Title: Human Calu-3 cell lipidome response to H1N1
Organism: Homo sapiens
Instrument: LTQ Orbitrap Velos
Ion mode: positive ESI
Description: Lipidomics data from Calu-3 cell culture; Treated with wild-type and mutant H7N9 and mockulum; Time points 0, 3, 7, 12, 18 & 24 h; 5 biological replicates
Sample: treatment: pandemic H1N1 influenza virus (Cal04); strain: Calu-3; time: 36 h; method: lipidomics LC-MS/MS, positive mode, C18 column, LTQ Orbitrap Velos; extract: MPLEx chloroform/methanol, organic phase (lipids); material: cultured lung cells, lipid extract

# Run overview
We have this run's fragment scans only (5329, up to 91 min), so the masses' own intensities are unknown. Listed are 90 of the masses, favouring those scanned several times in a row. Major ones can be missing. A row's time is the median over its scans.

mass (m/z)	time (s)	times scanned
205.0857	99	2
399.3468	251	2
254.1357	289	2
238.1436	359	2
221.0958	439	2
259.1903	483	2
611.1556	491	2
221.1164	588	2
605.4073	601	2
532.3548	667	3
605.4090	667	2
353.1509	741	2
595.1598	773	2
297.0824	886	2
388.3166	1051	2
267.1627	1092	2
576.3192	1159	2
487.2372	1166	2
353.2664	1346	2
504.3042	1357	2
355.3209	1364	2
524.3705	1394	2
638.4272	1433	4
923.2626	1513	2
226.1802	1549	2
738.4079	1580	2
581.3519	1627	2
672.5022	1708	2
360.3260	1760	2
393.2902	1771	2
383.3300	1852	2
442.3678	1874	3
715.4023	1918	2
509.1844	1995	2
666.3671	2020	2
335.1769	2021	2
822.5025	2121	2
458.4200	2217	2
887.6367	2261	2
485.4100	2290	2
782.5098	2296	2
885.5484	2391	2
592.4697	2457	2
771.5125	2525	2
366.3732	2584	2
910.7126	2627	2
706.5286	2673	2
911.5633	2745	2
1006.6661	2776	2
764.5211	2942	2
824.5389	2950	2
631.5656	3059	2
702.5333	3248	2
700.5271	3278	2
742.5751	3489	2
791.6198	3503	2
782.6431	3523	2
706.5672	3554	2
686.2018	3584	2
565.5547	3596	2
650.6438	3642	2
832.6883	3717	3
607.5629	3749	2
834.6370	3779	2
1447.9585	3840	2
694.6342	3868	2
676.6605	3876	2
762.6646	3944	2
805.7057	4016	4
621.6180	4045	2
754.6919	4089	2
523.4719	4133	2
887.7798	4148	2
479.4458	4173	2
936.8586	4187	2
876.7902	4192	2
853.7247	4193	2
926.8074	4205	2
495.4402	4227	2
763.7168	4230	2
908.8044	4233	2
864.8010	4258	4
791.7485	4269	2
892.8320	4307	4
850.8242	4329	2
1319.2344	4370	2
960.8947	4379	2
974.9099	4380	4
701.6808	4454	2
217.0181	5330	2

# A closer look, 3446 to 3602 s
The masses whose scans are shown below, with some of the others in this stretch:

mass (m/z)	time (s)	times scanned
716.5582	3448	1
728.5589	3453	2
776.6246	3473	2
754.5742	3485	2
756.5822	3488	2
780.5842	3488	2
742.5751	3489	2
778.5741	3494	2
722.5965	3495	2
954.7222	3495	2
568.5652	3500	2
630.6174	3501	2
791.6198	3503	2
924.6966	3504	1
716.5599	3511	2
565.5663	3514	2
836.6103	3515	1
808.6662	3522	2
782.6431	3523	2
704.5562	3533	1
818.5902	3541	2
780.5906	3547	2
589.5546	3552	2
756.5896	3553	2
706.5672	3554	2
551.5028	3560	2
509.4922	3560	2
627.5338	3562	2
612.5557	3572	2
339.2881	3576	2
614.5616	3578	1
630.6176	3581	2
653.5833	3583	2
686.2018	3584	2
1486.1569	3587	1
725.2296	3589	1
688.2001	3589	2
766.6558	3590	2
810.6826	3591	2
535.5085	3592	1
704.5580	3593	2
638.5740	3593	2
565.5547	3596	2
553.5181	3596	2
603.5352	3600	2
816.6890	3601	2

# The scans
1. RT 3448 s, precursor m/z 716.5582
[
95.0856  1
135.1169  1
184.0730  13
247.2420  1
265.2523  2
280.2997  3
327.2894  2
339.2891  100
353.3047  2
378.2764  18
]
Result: Composition C40H79NO7P+; not identified further. Estimated probability 1.00. Likely class: Glycerophospholipids.
Peaks: 378.2764 = C19H41NO4P+; 339.2891 = C21H39O3+; 184.0730 = C5H15NO4P+

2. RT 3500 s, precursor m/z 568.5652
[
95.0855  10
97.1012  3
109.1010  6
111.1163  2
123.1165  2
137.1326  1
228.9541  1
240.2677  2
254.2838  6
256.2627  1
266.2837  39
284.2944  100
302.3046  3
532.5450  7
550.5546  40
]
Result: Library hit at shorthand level: Cer 36:0;O2 | C36H73NO3 | [M+H]+.
Peaks: 550.5546 = C36H72NO2+ (loss of H2O); 532.5450 = C36H70NO+ (loss of 2 H2O); 302.3046 = C18H40NO2+; 284.2944 = C18H38NO+; 266.2837 = C18H36N+; 254.2838 = C17H36N+; 240.2677 = C16H34N+; 137.1326 = C10H17+; 123.1165 = C9H15+; 111.1163 = C8H15+; 109.1010 = C8H13+; 97.1012 = C7H13+; 95.0855 = C7H11+

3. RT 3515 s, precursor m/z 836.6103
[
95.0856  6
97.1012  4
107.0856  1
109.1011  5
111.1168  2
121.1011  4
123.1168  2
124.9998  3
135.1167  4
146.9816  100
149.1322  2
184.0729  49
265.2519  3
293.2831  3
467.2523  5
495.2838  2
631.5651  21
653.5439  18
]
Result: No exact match. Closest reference: PC 34:1 ([M+Na]+ 782.5670), shifted by +54.0470 (+C4H6). Ion C46H88NNaO8P+, neutral C46H88NO8P. Treat the relationship as a lead only.
Peaks: 495.2838 = C25H45NaO6P+; 467.2523 = C23H41NaO6P+; 293.2831 = C20H37O+; 265.2519 = C18H33O+; 149.1322 = C11H17+; 146.9816 = C2H5NaO4P+; 135.1167 = C10H15+; 123.1168 = C9H15+; 121.1011 = C9H13+; 111.1168 = C8H15+; 109.1011 = C8H13+; 107.0856 = C8H11+; 97.1012 = C7H13+; 95.0856 = C7H11+

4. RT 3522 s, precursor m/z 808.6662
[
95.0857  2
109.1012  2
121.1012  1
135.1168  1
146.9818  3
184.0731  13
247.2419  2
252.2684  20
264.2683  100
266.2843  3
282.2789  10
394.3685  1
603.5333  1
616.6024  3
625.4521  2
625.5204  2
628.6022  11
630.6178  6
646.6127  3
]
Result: Level 3: HexCer 18:1;O2/24:2 | C48H89NO8 | [M+H]+.
Peaks: 630.6178 = C42H80NO2+ (loss of C6H10O6); 628.6022 = C42H78NO2+ (loss of C6H12O6); 282.2789 = C18H36NO+; 264.2683 = C18H34N+; 252.2684 = C17H34N+

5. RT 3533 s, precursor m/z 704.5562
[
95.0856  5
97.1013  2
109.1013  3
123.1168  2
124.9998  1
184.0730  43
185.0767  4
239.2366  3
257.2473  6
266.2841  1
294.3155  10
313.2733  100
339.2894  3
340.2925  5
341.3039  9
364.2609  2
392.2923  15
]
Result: A weak lead: PE O-34:1, C39H78NO7P, [M+H]+. Estimated probability 0.52.
Peaks: 392.2923 = C20H43NO4P+; 341.3039 = C21H41O3+; 313.2733 = C19H37O3+; 294.3155 = C20H40N+; 257.2473 = C16H33O2+; 184.0730 = C5H15NO4P+; 95.0856 = C7H11+

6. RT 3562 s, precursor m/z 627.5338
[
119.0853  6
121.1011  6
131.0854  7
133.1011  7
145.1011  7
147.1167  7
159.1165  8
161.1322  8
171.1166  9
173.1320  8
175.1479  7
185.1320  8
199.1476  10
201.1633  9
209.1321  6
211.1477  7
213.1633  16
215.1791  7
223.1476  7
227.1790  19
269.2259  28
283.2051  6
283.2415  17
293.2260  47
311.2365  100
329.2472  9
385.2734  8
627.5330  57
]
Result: Composition C41H71O4+; not identified further. Estimated probability 0.99. Likely class: Glycerolipids.
Peaks: 627.5330 = C41H71O4+ precursor; 385.2734 = C25H37O3+; 329.2472 = C22H33O2+; 311.2365 = C22H31O+; 293.2260 = C22H29+; 283.2415 = C21H31+; 283.2051 = C20H27O+; 269.2259 = C20H29+; 227.1790 = C17H23+; 223.1476 = C17H19+; 215.1791 = C16H23+; 213.1633 = C16H21+; 211.1477 = C16H19+; 209.1321 = C16H17+; 201.1633 = C15H21+; 199.1476 = C15H19+; 185.1320 = C14H17+; 175.1479 = C13H19+; 173.1320 = C13H17+; 171.1166 = C13H15+; 161.1322 = C12H17+; 159.1165 = C12H15+; 147.1167 = C11H15+; 145.1011 = C11H13+; 133.1011 = C10H13+; 131.0854 = C10H11+; 121.1011 = C9H13+; 119.0853 = C9H11+

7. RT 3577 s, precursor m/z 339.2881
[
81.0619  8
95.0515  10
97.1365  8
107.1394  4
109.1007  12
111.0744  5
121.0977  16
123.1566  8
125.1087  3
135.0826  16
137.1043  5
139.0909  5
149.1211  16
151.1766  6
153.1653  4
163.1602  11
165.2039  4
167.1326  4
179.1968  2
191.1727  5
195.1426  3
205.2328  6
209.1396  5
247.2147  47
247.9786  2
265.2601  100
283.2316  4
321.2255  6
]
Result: Composition C21H39O3+; not identified further. A better scan would help confirm this.

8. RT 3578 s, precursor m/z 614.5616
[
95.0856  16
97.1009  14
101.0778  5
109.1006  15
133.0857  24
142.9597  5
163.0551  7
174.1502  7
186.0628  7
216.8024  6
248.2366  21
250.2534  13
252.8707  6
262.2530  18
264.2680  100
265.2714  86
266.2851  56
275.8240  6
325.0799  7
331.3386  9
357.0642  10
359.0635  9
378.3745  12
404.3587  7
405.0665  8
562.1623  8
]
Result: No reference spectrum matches. No confident formula. Small ions: 109.1006 C8H13+, 97.1009 C7H13+, 95.0856 C7H11+.

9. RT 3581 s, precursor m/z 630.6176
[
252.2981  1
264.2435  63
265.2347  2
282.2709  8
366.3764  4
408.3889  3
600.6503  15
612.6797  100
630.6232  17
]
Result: Composition C42H80NO2+; not identified further. A better scan would help confirm this. Much of the strong signal is not assigned to this ion.

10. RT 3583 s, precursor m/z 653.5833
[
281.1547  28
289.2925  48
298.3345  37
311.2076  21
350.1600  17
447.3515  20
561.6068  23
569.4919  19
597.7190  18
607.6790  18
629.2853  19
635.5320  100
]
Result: Tentative composition C39H77N2O5+. This ion alone may not settle the call.

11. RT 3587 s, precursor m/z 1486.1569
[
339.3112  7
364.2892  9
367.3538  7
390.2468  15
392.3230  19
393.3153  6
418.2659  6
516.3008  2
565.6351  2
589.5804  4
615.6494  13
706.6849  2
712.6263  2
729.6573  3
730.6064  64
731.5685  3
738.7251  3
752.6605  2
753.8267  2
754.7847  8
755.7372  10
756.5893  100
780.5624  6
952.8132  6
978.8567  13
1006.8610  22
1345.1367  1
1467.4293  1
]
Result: Tentative composition C82H164N2NaO14P2+. This ion alone may not settle the call. Much of the strong signal is not assigned to this ion.

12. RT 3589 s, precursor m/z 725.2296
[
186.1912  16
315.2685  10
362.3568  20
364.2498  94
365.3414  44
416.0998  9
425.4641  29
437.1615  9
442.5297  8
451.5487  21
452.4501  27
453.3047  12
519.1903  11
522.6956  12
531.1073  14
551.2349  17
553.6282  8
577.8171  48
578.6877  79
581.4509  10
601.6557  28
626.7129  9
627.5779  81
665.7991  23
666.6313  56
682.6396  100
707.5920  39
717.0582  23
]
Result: Tentative composition C33H41O18+. A better scan would help confirm this. Much of the strong signal is not assigned to this ion.

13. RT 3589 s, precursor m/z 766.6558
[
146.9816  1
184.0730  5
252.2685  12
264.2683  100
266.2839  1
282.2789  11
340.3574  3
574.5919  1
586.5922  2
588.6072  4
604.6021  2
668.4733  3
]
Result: C46H88NO7+; most likely C46H89NO8 as [M+H-H2O]+. No structure assigned. Estimated probability 0.99. Likely class: Sphingolipids.
Peaks: 588.6072 = C40H78NO+ (loss of C6H10O6); 282.2789 = C18H36NO+; 264.2683 = C18H34N+; 252.2685 = C17H34N+

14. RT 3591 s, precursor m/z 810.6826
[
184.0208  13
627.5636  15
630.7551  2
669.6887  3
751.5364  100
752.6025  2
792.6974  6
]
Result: Tentative composition C48H92NO8+. A better scan would help confirm this. Much of the strong signal is not assigned to this ion.

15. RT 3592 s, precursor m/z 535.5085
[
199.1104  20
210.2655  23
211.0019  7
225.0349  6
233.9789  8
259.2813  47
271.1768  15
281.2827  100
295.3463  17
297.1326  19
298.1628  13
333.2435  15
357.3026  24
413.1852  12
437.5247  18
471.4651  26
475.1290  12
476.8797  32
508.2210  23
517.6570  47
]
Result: Tentative composition C35H67O3+. This ion alone may not settle the call.

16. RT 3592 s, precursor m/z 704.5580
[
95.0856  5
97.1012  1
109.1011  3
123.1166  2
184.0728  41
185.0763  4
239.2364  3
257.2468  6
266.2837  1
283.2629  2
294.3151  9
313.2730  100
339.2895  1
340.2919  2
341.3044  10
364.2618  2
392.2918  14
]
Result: A weak lead: PE O-34:1, C39H78NO7P, [M+H]+. Estimated probability 0.52.
Peaks: 392.2918 = C20H43NO4P+; 341.3044 = C21H41O3+; 313.2730 = C19H37O3+; 294.3151 = C20H40N+; 257.2468 = C16H33O2+; 184.0728 = C5H15NO4P+; 95.0856 = C7H11+

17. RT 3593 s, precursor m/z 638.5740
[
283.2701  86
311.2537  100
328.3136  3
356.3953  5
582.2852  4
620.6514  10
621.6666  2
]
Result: Composition C39H76NO5+; not identified further. A better scan would help confirm this. Much of the strong signal is not assigned to this ion.

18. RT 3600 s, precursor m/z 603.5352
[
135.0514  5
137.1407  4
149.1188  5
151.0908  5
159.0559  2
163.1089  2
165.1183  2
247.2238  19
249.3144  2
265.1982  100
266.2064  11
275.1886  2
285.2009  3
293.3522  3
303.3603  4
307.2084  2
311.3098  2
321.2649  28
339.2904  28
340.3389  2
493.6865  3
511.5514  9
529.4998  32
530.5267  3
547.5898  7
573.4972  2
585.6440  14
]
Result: Tentative composition C39H71O4+.

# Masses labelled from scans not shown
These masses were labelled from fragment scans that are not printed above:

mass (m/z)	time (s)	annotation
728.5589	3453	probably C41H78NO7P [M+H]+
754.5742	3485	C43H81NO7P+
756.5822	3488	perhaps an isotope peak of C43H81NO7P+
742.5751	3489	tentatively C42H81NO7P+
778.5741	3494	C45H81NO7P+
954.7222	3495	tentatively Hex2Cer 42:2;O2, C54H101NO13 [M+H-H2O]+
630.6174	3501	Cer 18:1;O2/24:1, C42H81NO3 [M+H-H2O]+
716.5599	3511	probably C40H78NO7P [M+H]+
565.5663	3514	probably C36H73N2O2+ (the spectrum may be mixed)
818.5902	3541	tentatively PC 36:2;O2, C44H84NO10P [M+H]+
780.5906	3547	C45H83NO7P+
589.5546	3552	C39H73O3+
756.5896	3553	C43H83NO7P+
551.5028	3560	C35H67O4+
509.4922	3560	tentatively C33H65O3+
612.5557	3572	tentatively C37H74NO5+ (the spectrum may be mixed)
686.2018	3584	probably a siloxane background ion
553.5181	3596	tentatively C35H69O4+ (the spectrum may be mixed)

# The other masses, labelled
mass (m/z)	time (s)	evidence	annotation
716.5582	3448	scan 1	C40H79NO7P+
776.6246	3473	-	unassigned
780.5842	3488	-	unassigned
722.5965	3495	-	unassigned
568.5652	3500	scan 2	putatively Cer 36:0;O2, C36H73NO3 [M+H]+
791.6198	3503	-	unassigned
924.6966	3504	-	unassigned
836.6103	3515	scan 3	probably C46H88NO8P [M+Na]+
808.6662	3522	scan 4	HexCer 18:1;O2/24:2, C48H89NO8 [M+H]+
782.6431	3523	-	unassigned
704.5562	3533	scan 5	tentatively PE O-34:1, C39H78NO7P [M+H]+
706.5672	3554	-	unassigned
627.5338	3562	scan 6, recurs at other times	C41H71O4+ (perhaps background, or a peak's tail)
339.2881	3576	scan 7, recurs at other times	probably C21H39O3+ (perhaps background, or a peak's tail)
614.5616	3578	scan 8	unassigned
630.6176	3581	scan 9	probably C42H80NO2+ (the spectrum may be mixed)
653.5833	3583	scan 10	tentatively C39H77N2O5+
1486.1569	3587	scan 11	tentatively C82H164N2NaO14P2+ (the spectrum may be mixed)
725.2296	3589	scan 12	tentatively C33H41O18+ (the spectrum may be mixed)
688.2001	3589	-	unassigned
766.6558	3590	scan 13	probably C46H89NO8 [M+H-H2O]+
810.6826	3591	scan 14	tentatively C48H92NO8+ (the spectrum may be mixed)
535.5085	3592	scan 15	tentatively C35H67O3+
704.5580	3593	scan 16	tentatively PE O-34:1, C39H78NO7P [M+H]+
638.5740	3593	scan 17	probably C39H76NO5+ (the spectrum may be mixed)
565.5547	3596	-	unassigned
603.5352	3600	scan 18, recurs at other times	tentatively C39H71O4+ (perhaps background, or a peak's tail)
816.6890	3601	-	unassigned